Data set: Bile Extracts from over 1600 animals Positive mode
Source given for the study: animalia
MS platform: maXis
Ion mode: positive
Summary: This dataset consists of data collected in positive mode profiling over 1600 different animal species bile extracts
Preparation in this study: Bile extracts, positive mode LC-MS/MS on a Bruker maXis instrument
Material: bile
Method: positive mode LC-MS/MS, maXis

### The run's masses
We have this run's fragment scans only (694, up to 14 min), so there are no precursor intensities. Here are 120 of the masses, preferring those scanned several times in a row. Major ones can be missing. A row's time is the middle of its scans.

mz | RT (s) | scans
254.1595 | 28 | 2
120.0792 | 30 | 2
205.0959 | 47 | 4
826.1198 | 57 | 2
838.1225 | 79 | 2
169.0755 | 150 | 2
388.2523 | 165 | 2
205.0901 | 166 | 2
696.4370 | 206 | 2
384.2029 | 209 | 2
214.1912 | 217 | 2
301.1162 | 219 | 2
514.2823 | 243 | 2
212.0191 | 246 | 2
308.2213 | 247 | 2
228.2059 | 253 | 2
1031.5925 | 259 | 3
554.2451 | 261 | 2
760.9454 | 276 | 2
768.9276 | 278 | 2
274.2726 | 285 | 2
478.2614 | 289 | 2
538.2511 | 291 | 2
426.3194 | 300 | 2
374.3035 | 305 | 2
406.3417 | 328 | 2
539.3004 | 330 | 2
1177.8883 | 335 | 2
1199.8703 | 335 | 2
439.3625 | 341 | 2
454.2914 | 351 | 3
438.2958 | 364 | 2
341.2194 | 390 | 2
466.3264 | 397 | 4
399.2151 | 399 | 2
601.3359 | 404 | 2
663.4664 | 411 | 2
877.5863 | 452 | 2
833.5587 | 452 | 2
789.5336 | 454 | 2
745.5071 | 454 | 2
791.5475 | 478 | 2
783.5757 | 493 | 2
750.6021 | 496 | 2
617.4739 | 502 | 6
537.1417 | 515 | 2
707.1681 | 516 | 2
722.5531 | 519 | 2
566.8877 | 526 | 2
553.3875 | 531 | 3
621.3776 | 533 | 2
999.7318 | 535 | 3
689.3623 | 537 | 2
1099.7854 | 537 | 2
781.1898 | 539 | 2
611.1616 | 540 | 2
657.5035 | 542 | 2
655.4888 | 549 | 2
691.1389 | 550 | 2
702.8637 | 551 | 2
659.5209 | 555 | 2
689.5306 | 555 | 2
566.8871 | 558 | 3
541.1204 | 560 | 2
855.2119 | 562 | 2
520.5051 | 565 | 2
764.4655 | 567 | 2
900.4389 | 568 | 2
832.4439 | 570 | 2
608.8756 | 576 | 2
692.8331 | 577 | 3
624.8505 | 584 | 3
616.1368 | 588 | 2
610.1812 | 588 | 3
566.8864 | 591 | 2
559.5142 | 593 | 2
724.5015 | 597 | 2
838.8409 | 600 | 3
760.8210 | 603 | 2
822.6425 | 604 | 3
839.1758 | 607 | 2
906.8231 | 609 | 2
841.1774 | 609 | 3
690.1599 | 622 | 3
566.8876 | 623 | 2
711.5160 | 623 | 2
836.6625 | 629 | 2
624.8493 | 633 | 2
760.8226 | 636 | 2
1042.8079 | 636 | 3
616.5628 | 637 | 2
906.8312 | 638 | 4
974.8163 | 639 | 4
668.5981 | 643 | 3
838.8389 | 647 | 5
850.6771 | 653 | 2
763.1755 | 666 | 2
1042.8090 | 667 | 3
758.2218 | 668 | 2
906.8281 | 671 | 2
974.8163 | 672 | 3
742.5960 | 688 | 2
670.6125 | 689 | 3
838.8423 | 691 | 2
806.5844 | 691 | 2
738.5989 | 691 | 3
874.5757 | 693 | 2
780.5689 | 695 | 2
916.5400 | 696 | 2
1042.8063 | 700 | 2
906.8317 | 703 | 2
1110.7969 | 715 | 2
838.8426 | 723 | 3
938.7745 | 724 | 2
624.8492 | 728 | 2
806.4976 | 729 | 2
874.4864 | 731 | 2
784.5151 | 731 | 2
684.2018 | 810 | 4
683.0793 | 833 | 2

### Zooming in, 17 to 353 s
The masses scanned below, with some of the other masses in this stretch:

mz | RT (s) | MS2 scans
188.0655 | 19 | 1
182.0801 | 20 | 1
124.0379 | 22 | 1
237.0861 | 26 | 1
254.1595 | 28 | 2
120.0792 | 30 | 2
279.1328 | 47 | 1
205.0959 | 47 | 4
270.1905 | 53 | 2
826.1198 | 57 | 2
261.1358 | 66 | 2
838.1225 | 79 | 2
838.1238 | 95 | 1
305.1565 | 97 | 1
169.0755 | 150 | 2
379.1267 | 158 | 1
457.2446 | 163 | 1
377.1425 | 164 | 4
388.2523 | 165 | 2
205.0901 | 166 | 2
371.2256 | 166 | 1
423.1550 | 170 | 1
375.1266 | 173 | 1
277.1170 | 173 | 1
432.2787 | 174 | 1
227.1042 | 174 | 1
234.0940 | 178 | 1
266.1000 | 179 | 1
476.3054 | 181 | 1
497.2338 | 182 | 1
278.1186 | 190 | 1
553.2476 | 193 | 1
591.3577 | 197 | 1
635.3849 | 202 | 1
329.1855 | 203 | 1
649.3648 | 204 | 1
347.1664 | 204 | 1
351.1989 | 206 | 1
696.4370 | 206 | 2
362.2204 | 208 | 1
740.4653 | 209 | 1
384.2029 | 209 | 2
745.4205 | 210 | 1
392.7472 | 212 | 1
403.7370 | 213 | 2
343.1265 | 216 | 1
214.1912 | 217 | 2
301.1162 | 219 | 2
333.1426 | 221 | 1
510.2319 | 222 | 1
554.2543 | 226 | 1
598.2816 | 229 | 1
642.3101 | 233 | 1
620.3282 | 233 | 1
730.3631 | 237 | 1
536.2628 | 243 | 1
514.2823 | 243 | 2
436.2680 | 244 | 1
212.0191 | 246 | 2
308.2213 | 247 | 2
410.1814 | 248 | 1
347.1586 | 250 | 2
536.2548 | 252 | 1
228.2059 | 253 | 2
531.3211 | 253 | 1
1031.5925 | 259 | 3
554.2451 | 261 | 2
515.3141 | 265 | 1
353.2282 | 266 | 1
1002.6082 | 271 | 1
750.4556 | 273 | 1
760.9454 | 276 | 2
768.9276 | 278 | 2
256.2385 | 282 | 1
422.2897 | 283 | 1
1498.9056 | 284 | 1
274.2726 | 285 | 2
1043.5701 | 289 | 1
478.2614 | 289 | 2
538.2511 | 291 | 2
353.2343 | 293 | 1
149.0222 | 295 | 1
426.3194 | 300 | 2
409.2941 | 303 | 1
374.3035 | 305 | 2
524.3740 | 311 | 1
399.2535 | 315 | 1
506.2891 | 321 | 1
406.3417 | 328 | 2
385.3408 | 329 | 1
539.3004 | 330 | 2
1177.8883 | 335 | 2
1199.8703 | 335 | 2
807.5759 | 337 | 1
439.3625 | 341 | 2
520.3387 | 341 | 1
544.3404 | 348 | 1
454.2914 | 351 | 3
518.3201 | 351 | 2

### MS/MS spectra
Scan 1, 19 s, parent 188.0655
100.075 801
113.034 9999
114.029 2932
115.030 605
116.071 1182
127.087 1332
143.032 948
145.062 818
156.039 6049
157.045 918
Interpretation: Best ion formula, uncertain: C6H10N3O4+. (p = 0.84).
Peak assignments:
  m/z 100.075 C5H10NO+ loss of CN2O3
  m/z 113.034 C4H5N2O2+ loss of C2H5NO2
  m/z 114.029 C3H4N3O2+ loss of C3H6O2
  m/z 116.071 C5H10NO2+ loss of CN2O2
  m/z 156.039 C5H6N3O3+ loss of CH4O
Chance of each structure for C6H9N3O4 [M+H]+:
  Hydroxymetronidazole, O=[N+]([O-])c1cnc(CO)n1CCO, p=11%
  not listed, p=89%

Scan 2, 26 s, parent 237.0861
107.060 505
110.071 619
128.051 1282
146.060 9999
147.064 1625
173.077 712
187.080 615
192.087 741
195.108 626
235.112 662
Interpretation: Best ion formula, uncertain: C11H13N2O4+. (p = 0.77).
Peak assignments:
  m/z 107.060 C6H7N2+
  m/z 146.060 C9H8NO+ loss of C2H5NO3

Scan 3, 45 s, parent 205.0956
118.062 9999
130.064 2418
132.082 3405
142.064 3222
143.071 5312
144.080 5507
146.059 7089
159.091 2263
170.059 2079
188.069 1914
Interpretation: [M+H]+ of C11H12N2O2, probably Tryptophan, NC(Cc1c[nH]c2ccccc12)C(=O)O. (p = 0.71).
Peak assignments:
  m/z 130.064 C9H8N+ indolylmethyl (quinolinium)
  m/z 142.064 C10H8N+ loss of CH5NO2
  m/z 144.080 C10H10N+ loss of CH3NO2
  m/z 146.059 C9H8NO+ loss of C2H5NO
  m/z 159.091 C10H11N2+ tryptophan immonium
  m/z 170.059 C11H8NO+ loss of H2O + NH3
  m/z 188.069 C11H10NO2+ loss of NH3
Chance of each structure for C11H12N2O2 [M+H]+:
  Tryptophan, NC(Cc1c[nH]c2ccccc12)C(=O)O, p=71%
  not listed, p=29%

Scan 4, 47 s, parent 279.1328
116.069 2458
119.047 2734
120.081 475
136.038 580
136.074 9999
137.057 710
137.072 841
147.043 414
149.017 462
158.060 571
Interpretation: [M+H]+ of C14H18N2O4; probably tyrosyl-proline, NC(Cc1ccc(O)cc1)C(=O)N1CCCC1C(=O)O or a near isomer. This scan alone may not settle the call. (p = 0.85).
Peak assignments:
  m/z 116.069 C5H10NO2+
  m/z 119.047 C8H7O+
  m/z 120.081 C8H10N+
  m/z 136.038 C7H6NO2+
  m/z 136.074 C8H10NO+
  m/z 147.043 C9H7O2+
  m/z 158.060 C10H8NO+

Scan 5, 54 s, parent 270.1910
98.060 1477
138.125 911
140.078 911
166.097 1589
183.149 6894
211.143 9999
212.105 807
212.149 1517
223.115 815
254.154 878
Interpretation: Best ion formula, uncertain: C12H24N5O2+. (p = 0.67).
Peak assignments:
  m/z 98.060 C5H8NO+
  m/z 166.097 C8H12N3O+
  m/z 183.149 C10H19N2O+ loss of C2H5N3O
  m/z 211.143 C11H19N2O2+ loss of CH5N3
Chance of each structure for C12H23N5O2 [M+H]+:
  cyclo(L-Leu-Arg), CC(C)CC1NC(=O)C(CCCNC(=N)N)NC1=O, p=39%
  CCC(C)C1NC(=O)C(CCCNC(=N)N)NC1=O (in silico), p=5%
  not listed, p=56%

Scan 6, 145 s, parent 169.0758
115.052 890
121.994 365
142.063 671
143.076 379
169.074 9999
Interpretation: Ion C11H9N2+, likely [M+H]+ of C11H8N2; structure open.

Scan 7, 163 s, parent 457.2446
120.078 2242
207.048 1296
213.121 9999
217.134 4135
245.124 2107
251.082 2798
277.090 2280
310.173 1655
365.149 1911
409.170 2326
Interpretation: Ion C24H33N4O5+, likely [M+H]+ of C24H32N4O5; structure open. This scan alone may not settle the call. (p = 0.76).
Peak assignments:
  m/z 207.048 C8H7N4O3+
  m/z 213.121 C10H17N2O3+
  m/z 217.134 C13H17N2O+
  m/z 245.124 C9H17N4O4+
  m/z 277.090 C12H13N4O4+
  m/z 310.173 C15H24N3O4+
  m/z 365.149 C21H21N2O4+
Chance of each structure for C24H32N4O5 [M+H]+:
  NC(Cc1ccccc1)C(=O)N1CCCC1C(=O)N1CCCC1C(=O)N1CCCC1C(=O)O (in silico), p=16%
  not listed, p=84%

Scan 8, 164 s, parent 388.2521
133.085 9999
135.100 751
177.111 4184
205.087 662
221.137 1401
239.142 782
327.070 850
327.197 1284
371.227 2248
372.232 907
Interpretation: [M+NH4]+ of C16H34O9, probably Octaethylene glycol, OCCOCCOCCOCCOCCOCCOCCOCCO. (p = 0.87). Class: Organooxygen compounds.
Peak assignments:
  m/z 133.085 C6H13O3+ (piece *CCOCCOCCO)
  m/z 135.100 C6H15O3+ (piece *CCOCCOCCO)
  m/z 177.111 C8H17O4+ (piece *CCOCCOCCOCCO)
  m/z 327.197 C14H31O8+ (piece *OCCOCCOCCOCCOCCOCCOCCO)
  m/z 371.227 C16H35O9+ loss of NH3
Chance of each structure for C16H34O9 [M+NH4]+:
  Octaethylene glycol, OCCOCCOCCOCCOCCOCCOCCOCCO, p=87%
  not listed, p=13%

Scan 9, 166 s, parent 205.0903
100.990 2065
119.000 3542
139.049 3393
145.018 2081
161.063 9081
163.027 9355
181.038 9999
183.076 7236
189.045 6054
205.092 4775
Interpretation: No confident formula. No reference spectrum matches.

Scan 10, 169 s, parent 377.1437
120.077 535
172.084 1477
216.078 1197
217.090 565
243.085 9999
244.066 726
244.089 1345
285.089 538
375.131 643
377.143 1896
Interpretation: [M+H]+ of C17H20N4O6; best candidate, uncertain: Riboflavin, Cc1cc2nc3c(=O)[nH]c(=O)nc-3n(CC(O)C(O)C(O)CO)c2cc1C. (p = 0.58).
Peak assignments:
  m/z 120.077 C3H10N3O2+
  m/z 217.090 C7H13N4O4+
  m/z 377.143 precursor
Chance of each structure for C17H20N4O6 [M+H]+:
  Riboflavin, Cc1cc2nc3c(=O)[nH]c(=O)nc-3n(CC(O)C(O)C(O)CO)c2cc1C, p=58%
  Cc1cc2nc(-c3nnco3)c(=O)n(CC(O)C(O)C(O)CO)c2cc1C, p=11%
  Cc1cc2nc3[nH]c(=O)n(CC(O)C(O)C(O)CO)c(=O)c3nc2cc1C, p=10%
  Cc1cccc2c1nc1c(=O)n(C)c(=O)nc-1n2CC(O)C(O)C(O)CO, p=6%
  not listed, p=15%

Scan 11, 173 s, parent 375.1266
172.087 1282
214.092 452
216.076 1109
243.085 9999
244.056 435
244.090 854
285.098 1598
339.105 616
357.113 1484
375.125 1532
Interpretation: Ion C17H19N4O6+, likely [M+H]+ of C17H18N4O6; structure open. (p = 0.93). Class: Pteridines and derivatives.
Peak assignments:
  m/z 216.076 C11H10N3O2+
  m/z 244.056 C8H10N3O6+
  m/z 285.098 C14H13N4O3+ loss of C3H6O3
  m/z 339.105 C17H15N4O4+ loss of 2 H2O
  m/z 375.125 precursor
Chance of each structure for C17H18N4O6 [M+H]+:
  Cc1cc2nc3c(=O)[nH]c(=O)nc-3n(CC(O)C(O)C(=O)CO)c2cc1C, p=27%
  Cc1cc2nc3c(=O)[nH]c(=O)nc-3n(CC3OC(O)C(O)C3O)c2cc1C, p=6%
  not listed, p=67%

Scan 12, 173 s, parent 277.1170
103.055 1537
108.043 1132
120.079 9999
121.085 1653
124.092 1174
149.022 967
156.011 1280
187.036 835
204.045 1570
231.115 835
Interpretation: Best ion formula, uncertain: C14H17N2O4+. (p = 0.59). Class: Carboxylic acids and derivatives.
Peak assignments:
  m/z 103.055 C8H7+
  m/z 108.043 C6H6NO+
  m/z 120.079 C8H10N+
  m/z 149.022 C8H5O3+
  m/z 187.036 C11H7O3+ loss of C3H10N2O

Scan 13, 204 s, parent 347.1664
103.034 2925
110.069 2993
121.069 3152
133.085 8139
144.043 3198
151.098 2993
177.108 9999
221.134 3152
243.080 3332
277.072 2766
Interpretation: Best ion formula, uncertain: C16H27O8+. This scan alone may not settle the call. Some main peaks are unassigned, so the spectrum may be mixed.

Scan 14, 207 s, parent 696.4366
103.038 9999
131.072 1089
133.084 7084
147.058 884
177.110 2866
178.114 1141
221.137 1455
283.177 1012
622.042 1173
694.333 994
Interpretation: [M+NH4]+ of C30H62O16, probably HO-PEG15-OH, OCCOCCOCCOCCOCCOCCOCCOCCOCCOCCOCCOCCOCCOCCOCCO. (p = 0.78).
Peak assignments:
  m/z 103.038 C4H7O3+
  m/z 133.084 C6H13O3+ (piece *CCOCCOCCO)
  m/z 177.110 C8H17O4+ (piece *CCOCCOCCOCCO)
  m/z 221.137 C10H21O5+ (piece *CCOCCOCCOCCOCCO)
Chance of each structure for C30H62O16 [M+NH4]+:
  HO-PEG15-OH, OCCOCCOCCOCCOCCOCCOCCOCCOCCOCCOCCOCCOCCOCCOCCO, p=78%
  not listed, p=22%

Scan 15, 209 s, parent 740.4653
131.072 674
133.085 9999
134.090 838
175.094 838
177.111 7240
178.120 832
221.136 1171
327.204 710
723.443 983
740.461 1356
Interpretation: [M+NH4]+ of C32H66O17; probably HO-PEG16-OH, OCCOCCOCCOCCOCCOCCOCCOCCOCCOCCOCCOCCOCCOCCOCCOCCO or a near isomer. (p = 0.72).
Peak assignments:
  m/z 133.085 C6H13O3+
  m/z 177.111 C8H17O4+
  m/z 178.120 C11H16NO+
  m/z 221.136 C10H21O5+
  m/z 740.461 precursor
Chance of each structure for C32H66O17 [M+NH4]+:
  HO-PEG16-OH, OCCOCCOCCOCCOCCOCCOCCOCCOCCOCCOCCOCCOCCOCCOCCOCCO, p=39%
  not listed, p=61%

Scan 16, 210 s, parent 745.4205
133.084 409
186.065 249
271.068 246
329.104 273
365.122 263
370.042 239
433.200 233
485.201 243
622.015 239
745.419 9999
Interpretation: Appears at about the same time as scan 15, and the two masses fit one molecule, C32H66O17, as [M+NH4]+ there and [M+Na]+ here. Tentatively HO-PEG16-OH, OCCOCCOCCOCCOCCOCCOCCOCCOCCOCCOCCOCCOCCOCCOCCOCCO or a related isomer (C32H66O17, [M+Na]+). Another ion of the same compound would help confirm this. (p = 0.69).
Peak assignments:
  m/z 133.084 C6H13O3+
  m/z 329.104 C11H21O11+
  m/z 745.419 precursor

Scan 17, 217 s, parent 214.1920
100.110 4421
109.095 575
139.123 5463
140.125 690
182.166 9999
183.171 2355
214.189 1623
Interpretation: Precursor loses CH4O to 182.166. Fragments with one fitting formula: 139.123 C8H15N2+. Ranked ion formulas (unconfirmed): C11H24N3O+ 0.28. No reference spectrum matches.

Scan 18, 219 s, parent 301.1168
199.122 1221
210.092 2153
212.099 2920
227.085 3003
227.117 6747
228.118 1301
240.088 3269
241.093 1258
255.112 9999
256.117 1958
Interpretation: Ion C16H17N2O4+, likely [M+H]+ of C16H16N2O4; structure open. (p = 0.82).
Peak assignments:
  m/z 199.122 C13H15N2+
  m/z 210.092 C14H12NO+ loss of C2H5NO3
  m/z 227.117 C14H15N2O+ loss of C2H2O3
  m/z 255.112 C15H15N2O2+ loss of CH2O2

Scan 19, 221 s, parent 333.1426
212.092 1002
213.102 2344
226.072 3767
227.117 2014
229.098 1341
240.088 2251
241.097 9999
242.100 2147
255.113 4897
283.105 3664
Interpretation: Ion C17H21N2O5+, likely [M+H]+ of C17H20N2O5; structure open. (p = 0.93).
Peak assignments:
  m/z 212.092 C10H14NO4+
  m/z 213.102 C13H13N2O+
  m/z 227.117 C14H15N2O+
  m/z 229.098 C13H13N2O2+
  m/z 241.097 C14H13N2O2+ loss of C3H8O3
  m/z 255.113 C15H15N2O2+ loss of C2H6O3
  m/z 283.105 C16H15N2O3+

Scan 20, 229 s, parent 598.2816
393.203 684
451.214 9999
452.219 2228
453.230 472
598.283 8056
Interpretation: Best ion formula, uncertain: C28H41N5NaO8+. (p = 0.50)

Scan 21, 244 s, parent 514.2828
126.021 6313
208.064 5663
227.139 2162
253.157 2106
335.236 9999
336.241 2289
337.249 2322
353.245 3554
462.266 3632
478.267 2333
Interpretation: Ion C26H44NO7S+, likely [M+H]+ of C26H43NO7S; structure open. (p = 0.87). Class: Steroids and steroid derivatives.
Peak assignments:
  m/z 126.021 C2H8NO3S+
  m/z 208.064 C7H14NO4S+
  m/z 253.157 C18H21O+
  m/z 337.249 C24H33O+
  m/z 353.245 C24H33O2+
Chance of each structure for C26H43NO7S [M+H]+:
  7-oxo-taurodeoxycholate, CC(CCC(=O)NCCS(=O)(=O)O)C1CCC2C3C(=O)CC4CC(O)CCC4(C)C3CC(O)C12C, p=18%
  CC(CCC(=O)NCCS(=O)(=O)O)C1CCC2C3C(=O)C(O)C4CC(O)CCC4(C)C3CCC12C (in silico), p=8%
  not listed, p=74%

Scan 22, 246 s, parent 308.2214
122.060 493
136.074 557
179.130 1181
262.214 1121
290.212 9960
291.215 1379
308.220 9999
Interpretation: Ion C18H30NO3+, likely [M+H]+ of C18H29NO3; structure open. (p = 0.96).
Peak assignments:
  m/z 122.060 C7H8NO+
  m/z 136.074 C8H10NO+
  m/z 262.214 C17H28NO+ loss of CH2O2
  m/z 290.212 C18H28NO2+ loss of H2O
  m/z 308.220 precursor
Chance of each structure for C18H29NO3 [M+H]+:
  1-hydroxy-12-(5-hydroxy-6-methylpyridin-2-yl)dodecan-6-one, Cc1nc(CCCCCCC(=O)CCCCCO)ccc1O, p=6%
  12-(4-hydroxyanilino)dodecanoic acid, O=C(O)CCCCCCCCCCCNc1ccc(O)cc1, p=4%
  O=C(O)CC1(CN2CC3(CCCCC3)CC2=O)CCCCC1, p=3%
  not listed, p=87%

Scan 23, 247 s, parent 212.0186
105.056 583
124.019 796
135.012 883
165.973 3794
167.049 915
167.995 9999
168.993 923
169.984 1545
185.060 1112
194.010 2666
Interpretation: Ion formula C9H10NOS2+; adduct and structure open. This scan alone may not settle the call. Some main peaks are unassigned, so the spectrum may be mixed.

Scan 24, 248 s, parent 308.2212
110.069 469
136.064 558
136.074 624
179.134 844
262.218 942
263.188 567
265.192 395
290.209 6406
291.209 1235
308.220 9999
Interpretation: Ion C18H30NO3+, likely [M+H]+ of C18H29NO3; structure open. This scan alone may not settle the call. (p = 0.91).
Peak assignments:
  m/z 136.074 C8H10NO+
  m/z 290.209 C18H28NO2+ loss of H2O
  m/z 308.220 precursor

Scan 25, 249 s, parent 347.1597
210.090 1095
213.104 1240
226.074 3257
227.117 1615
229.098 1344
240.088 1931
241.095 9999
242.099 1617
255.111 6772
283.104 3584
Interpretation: Ion C18H23N2O5+, likely [M+H]+ of C18H22N2O5; structure open. (p = 0.93).
Peak assignments:
  m/z 210.090 C14H12NO+
  m/z 227.117 C14H15N2O+
  m/z 229.098 C13H13N2O2+
  m/z 241.095 C14H13N2O2+
  m/z 255.111 C15H15N2O2+ loss of C3H8O3
  m/z 283.104 C16H15N2O3+

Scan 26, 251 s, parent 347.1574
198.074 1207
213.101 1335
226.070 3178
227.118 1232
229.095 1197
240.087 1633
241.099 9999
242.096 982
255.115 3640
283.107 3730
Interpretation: Ion C18H23N2O5+, likely [M+H]+ of C18H22N2O5; structure open.

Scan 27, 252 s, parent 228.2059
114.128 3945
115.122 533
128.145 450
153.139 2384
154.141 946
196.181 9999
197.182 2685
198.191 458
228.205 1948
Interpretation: Ion C12H26N3O+, likely [M+H]+ of C12H25N3O; structure open. (p = 0.92).
Peak assignments:
  m/z 114.128 C7H16N+
  m/z 115.122 C6H15N2+
  m/z 153.139 C9H17N2+ loss of C3H9NO
  m/z 196.181 C11H22N3+ loss of CH4O
  m/z 228.205 precursor
Chance of each structure for C12H25N3O [M+H]+:
  CN=C(NCCOC)N1CC(C)CC(C)C1, p=44%
  not listed, p=56%

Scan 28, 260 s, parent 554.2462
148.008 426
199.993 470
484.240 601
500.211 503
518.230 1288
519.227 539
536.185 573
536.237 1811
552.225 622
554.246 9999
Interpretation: Precursor loses H2O to 536.237, 3 H2O to 500.211. No confident formula. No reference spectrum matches.

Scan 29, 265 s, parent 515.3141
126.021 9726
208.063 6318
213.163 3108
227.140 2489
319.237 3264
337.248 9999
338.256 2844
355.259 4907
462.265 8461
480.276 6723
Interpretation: Best ion formula, uncertain: C26H47N2O6S+. (p = 0.79).
Peak assignments:
  m/z 126.021 C2H8NO3S+
  m/z 208.063 C7H14NO4S+
  m/z 213.163 C16H21+
  m/z 462.265 C26H40NO4S+ loss of 2 H2O + NH3
  m/z 480.276 C26H42NO5S+ loss of H2O + NH3

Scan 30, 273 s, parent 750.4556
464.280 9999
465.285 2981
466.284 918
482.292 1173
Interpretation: Ranked ion formulas (unconfirmed): C37H69NO12P+ 0.18. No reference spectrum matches.

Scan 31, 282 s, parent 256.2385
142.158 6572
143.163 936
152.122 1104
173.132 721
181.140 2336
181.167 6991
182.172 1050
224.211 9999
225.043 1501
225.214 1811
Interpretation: Precursor loses CH4O to 224.211. Fragments with one fitting formula: 142.158 C9H20N+. Ranked ion formulas (unconfirmed): C14H30N3O+ 0.08. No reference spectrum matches.

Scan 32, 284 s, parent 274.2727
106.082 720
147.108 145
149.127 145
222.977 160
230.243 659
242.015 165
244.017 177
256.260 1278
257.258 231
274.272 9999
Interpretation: Ion C16H36NO2+, likely [M+H]+ of C16H35NO2; structure open.

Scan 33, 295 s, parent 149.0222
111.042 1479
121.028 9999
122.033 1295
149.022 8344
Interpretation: Ion formula C8H5O3+; adduct and structure open. (p = 1.00).
Peak assignments:
  m/z 121.028 C7H5O2+ loss of CO
  m/z 149.022 precursor

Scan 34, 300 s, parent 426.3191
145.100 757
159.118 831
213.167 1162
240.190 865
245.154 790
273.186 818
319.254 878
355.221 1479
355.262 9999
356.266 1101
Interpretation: [M+NH4]+ of C24H40O5; probably cholic acid, CC(CCC(=O)O)C1CCC2C3C(O)CC4CC(O)CCC4(C)C3CC(O)C12C or a near isomer. (p = 0.77).
Peak assignments:
  m/z 145.100 C11H13+
  m/z 159.118 C12H15+
  m/z 355.262 C24H35O2+
Chance of each structure for C24H40O5 [M+NH4]+:
  cholic acid, CC(CCC(=O)O)C1CCC2C3C(O)CC4CC(O)CCC4(C)C3CC(O)C12C, p=9%
  1beta,3alpha,7alpha-Trihydroxy-5beta-cholan-24-oic Acid, CC(CCC(=O)O)C1CCC2C3C(O)CC4CC(O)CC(O)C4(C)C3CCC12C, p=4%
  not listed, p=87%

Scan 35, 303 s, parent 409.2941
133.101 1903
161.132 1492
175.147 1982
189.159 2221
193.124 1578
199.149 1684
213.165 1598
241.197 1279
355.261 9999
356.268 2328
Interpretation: Appears at about the same time as scan 34, and the two masses fit one molecule, C24H40O5, as [M+NH4]+ there and [M+H]+ here. Tentatively cholic acid, CC(CCC(=O)O)C1CCC2C3C(O)CC4CC(O)CCC4(C)C3CC(O)C12C or a related isomer (C24H40O5, [M+H]+). (p = 0.58).
Peak assignments:
  m/z 133.101 C10H13+
  m/z 161.132 C12H17+
  m/z 175.147 C13H19+
  m/z 199.149 C15H19+
  m/z 355.261 C24H35O2+ loss of 3 H2O
Chance of each structure for C24H40O5 [M+H]+:
  cholic acid, CC(CCC(=O)O)C1CCC2C3C(O)CC4CC(O)CCC4(C)C3CC(O)C12C, p=23%
  Muricholic acid, CC(CCC(=O)O)C1CCC2C3C(O)C(O)C4CC(O)CCC4(C)C3CCC12C, p=7%
  1,3,12-Trihydroxycholan-24-oic acid, CC(CCC(=O)O)C1CCC2C3CCC4CC(O)CC(O)C4(C)C3CC(O)C12C, p=6%
  not listed, p=64%

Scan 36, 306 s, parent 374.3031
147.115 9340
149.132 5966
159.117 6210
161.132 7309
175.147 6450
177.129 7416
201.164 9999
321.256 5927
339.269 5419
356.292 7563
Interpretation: Level 3: related to the [M+H-H2O]+ ion of glycodeoxycholic acid, CC(CCC(=O)NCC(=O)O)C1CCC2C3CCC4CC(O)CCC4(C)C3CC(O)C12C, with -C2H2O2 (-58.0055 Da). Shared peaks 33, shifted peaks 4. That gives C24H40NO2+. The formula is firmer than the structure.
Peak assignments:
  m/z 147.115 C11H15+
  m/z 149.132 C11H17+
  m/z 159.117 C12H15+
  m/z 161.132 C12H17+
  m/z 175.147 C13H19+
  m/z 201.164 C15H21+
  m/z 321.256 C24H33+ loss of 2 H2O + NH3
  m/z 339.269 C24H35O+ loss of H2O + NH3
  m/z 356.292 C24H38NO+ loss of H2O

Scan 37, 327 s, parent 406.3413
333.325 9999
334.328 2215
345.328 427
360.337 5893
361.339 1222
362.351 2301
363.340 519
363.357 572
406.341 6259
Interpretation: Ion C24H44N3O2+, likely [M+H]+ of C24H43N3O2; structure open. (p = 0.98).
Peak assignments:
  m/z 333.325 C22H41N2+ loss of C2H3NO2
  m/z 345.328 C23H41N2+ loss of CH3NO2
  m/z 360.337 C23H42N3+ loss of CH2O2
  m/z 362.351 C23H44N3+ loss of CO2
  m/z 406.341 precursor

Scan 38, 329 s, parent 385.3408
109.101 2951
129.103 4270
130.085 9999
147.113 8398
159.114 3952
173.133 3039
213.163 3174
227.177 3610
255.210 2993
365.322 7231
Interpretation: Best ion formula, uncertain: C22H45N2O3+. This scan alone may not settle the call.

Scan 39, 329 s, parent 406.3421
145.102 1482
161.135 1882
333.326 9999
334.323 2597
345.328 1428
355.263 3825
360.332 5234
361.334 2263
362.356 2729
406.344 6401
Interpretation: Ion C24H44N3O2+, likely [M+H]+ of C24H43N3O2; structure open. (p = 0.92). Class: Carboxylic acids and derivatives. This scan alone may not settle the call.
Peak assignments:
  m/z 145.102 C11H13+
  m/z 333.326 C22H41N2+ loss of C2H3NO2
  m/z 334.323 C21H40N3+ loss of C3H4O2
  m/z 345.328 C23H41N2+ loss of CH3NO2
  m/z 360.332 C23H42N3+ loss of CH2O2
  m/z 406.344 precursor

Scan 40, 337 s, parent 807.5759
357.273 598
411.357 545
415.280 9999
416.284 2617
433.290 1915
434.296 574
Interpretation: Ion formula C48H80NaO8+; adduct and structure open. (p = 0.97) Class: Steroids and steroid derivatives.

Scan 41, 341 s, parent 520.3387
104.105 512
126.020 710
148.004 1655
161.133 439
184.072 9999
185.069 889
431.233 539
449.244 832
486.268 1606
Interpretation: Level 3: LPC 18:2 | C26H50NO7P | [M+H]+.
Peak assignments:
  m/z 104.105 C5H14NO+
  m/z 184.072 C5H15NO4P+

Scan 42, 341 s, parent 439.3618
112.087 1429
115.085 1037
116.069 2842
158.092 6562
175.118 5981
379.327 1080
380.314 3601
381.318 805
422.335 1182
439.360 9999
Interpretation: Ion C24H47N4O3+, likely [M+H]+ of C24H46N4O3; structure open. (p = 0.99).
Peak assignments:
  m/z 112.087 C5H10N3+
  m/z 115.085 C5H11N2O+
  m/z 116.069 C5H10NO2+
  m/z 158.092 C6H12N3O2+
  m/z 175.118 C6H15N4O2+
  m/z 379.327 C23H43N2O2+ loss of CH4N2O
  m/z 380.314 C23H42NO3+ loss of CH5N3
  m/z 422.335 C24H44N3O3+ loss of NH3
  m/z 439.360 precursor

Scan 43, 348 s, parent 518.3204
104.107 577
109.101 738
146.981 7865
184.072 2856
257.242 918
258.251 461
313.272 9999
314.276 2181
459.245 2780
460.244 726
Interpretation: Tentatively the lipid LPC 16:0 (C24H50NO7P, [M+Na]+). (p = 0.56).
Peak assignments:
  m/z 104.107 C5H14NO+
  m/z 109.101 C8H13+
  m/z 146.981 C2H5NaO4P+
  m/z 313.272 C19H37O3+
  m/z 459.245 C21H41NaO7P+ loss of C3H9N
  m/z 460.244 C20H40NNaO7P+ loss of C4H10

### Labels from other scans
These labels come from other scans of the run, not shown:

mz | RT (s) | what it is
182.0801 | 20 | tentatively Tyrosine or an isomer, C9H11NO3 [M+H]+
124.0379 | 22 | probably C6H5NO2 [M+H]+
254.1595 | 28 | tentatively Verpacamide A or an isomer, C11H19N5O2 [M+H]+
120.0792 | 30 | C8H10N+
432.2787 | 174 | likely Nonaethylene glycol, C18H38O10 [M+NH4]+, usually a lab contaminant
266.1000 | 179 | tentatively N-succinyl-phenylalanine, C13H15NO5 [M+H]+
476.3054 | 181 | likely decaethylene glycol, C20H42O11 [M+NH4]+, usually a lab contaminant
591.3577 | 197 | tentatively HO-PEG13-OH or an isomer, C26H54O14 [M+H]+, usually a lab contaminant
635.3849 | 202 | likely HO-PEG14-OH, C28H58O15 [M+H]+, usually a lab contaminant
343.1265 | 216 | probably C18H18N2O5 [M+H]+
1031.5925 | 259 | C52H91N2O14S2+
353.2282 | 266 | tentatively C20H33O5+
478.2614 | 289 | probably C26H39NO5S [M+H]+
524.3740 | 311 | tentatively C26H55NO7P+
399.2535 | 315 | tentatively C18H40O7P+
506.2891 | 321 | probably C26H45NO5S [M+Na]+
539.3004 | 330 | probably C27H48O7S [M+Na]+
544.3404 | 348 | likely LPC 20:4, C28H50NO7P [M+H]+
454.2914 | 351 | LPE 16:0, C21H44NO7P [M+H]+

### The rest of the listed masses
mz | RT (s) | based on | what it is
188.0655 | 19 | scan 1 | tentatively C6H10N3O4+
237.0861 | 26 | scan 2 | tentatively C11H13N2O4+
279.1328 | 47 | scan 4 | likely tyrosyl-proline or an isomer, C14H18N2O4 [M+H]+
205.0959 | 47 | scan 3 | likely Tryptophan, C11H12N2O2 [M+H]+
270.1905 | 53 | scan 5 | tentatively C12H24N5O2+
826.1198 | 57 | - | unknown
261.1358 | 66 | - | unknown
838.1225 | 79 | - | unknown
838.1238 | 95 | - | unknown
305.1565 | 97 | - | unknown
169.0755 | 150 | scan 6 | probably C11H8N2 [M+H]+
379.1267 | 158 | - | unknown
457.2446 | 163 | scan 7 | probably C24H32N4O5 [M+H]+
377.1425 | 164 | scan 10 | tentatively Riboflavin, C17H20N4O6 [M+H]+
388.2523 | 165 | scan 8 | likely Octaethylene glycol, C16H34O9 [M+NH4]+, usually a lab contaminant
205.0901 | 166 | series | probably a PEG-type polymer or detergent, one of a series 44.026 Da apart in neutral mass
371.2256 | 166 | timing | probably [M+H]+ of the molecule that gives 388.2523 (likely Octaethylene glycol), usually a lab contaminant
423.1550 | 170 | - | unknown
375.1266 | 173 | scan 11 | probably C17H18N4O6 [M+H]+
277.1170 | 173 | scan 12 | tentatively C14H17N2O4+
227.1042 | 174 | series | probably a PEG-type polymer or detergent, one of a series 44.026 Da apart in neutral mass
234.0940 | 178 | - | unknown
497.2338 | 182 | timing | probably [M+K]+ of the molecule that gives 476.3054 (likely decaethylene glycol), usually a lab contaminant
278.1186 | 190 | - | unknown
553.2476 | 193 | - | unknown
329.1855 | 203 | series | probably a PEG-type polymer or detergent, one of a series 44.026 Da apart in neutral mass
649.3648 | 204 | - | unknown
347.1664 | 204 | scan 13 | tentatively C16H27O8+ (the spectrum may be mixed)
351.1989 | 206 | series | probably a PEG-type polymer or detergent, one of a series 44.026 Da apart in neutral mass
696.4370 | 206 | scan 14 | likely HO-PEG15-OH, C30H62O16 [M+NH4]+, usually a lab contaminant
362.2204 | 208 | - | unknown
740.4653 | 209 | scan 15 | likely HO-PEG16-OH or an isomer, C32H66O17 [M+NH4]+, usually a lab contaminant
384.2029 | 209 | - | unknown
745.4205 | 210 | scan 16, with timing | probably [M+Na]+ of the molecule that gives 740.4653 (likely HO-PEG16-OH or an isomer), usually a lab contaminant
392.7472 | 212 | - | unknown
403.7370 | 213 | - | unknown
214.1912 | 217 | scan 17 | unknown
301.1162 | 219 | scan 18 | probably C16H16N2O4 [M+H]+
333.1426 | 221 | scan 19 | probably C17H20N2O5 [M+H]+
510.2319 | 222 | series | probably a PEG-type polymer or detergent, one of a series 44.026 Da apart in neutral mass
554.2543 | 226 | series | probably a PEG-type polymer or detergent, one of a series 44.026 Da apart in neutral mass
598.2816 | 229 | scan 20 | tentatively C28H41N5NaO8+
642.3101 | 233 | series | probably a PEG-type polymer or detergent, one of a series 44.026 Da apart in neutral mass
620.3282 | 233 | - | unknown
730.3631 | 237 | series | probably a PEG-type polymer or detergent, one of a series 44.026 Da apart in neutral mass
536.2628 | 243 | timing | probably [M+Na]+ of the molecule that gives 514.2823 (C26H43NO7S)
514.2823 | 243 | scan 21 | probably C26H43NO7S [M+H]+
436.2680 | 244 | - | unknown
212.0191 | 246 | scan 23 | probably C9H10NOS2+ (the spectrum may be mixed)
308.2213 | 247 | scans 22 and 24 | probably C18H29NO3 [M+H]+
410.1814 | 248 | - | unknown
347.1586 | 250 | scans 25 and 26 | probably C18H22N2O5 [M+H]+
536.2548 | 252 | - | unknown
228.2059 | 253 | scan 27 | probably C12H25N3O [M+H]+
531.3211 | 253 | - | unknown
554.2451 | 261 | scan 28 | unknown
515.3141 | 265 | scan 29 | tentatively C26H47N2O6S+
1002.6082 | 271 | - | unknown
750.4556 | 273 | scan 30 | unknown
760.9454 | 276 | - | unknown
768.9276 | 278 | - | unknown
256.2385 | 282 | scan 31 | unknown
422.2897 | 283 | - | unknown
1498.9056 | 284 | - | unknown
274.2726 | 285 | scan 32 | probably C16H35NO2 [M+H]+
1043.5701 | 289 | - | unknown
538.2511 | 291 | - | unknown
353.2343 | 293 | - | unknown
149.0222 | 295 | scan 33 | C8H5O3+
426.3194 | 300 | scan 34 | likely cholic acid or an isomer, C24H40O5 [M+NH4]+
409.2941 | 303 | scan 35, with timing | probably [M+H]+ of the molecule that gives 426.3194 (likely cholic acid or an isomer)
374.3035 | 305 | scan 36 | C24H40NO2+
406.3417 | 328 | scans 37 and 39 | probably C24H43N3O2 [M+H]+
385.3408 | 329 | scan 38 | tentatively C22H45N2O3+
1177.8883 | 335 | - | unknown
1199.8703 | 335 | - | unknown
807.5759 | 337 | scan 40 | C48H80NaO8+
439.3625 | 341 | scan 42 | probably C24H46N4O3 [M+H]+
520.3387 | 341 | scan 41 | LPC 18:2, C26H50NO7P [M+H]+
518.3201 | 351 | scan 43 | tentatively LPC 16:0, C24H50NO7P [M+Na]+

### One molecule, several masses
- At 165 s, 2 masses probably come from one molecule, likely Octaethylene glycol (C16H34O9), usually a lab contaminant: 388.2523 [M+NH4]+ and 371.2256 [M+H]+.
- At 181 s, 2 masses probably come from one molecule, likely decaethylene glycol (C20H42O11), usually a lab contaminant: 476.3054 [M+NH4]+ and 497.2338 [M+K]+.
- At 209 s, 2 masses probably come from one molecule, likely HO-PEG16-OH or an isomer (C32H66O17), usually a lab contaminant: 740.4653 [M+NH4]+ and 745.4205 [M+Na]+.
- At 243 s, 2 masses probably come from one molecule, C26H43NO7S: 514.2823 [M+H]+ and 536.2628 [M+Na]+.
- At 300 s, 2 masses probably come from one molecule, likely cholic acid or an isomer (C24H40O5): 426.3194 [M+NH4]+ and 409.2941 [M+H]+.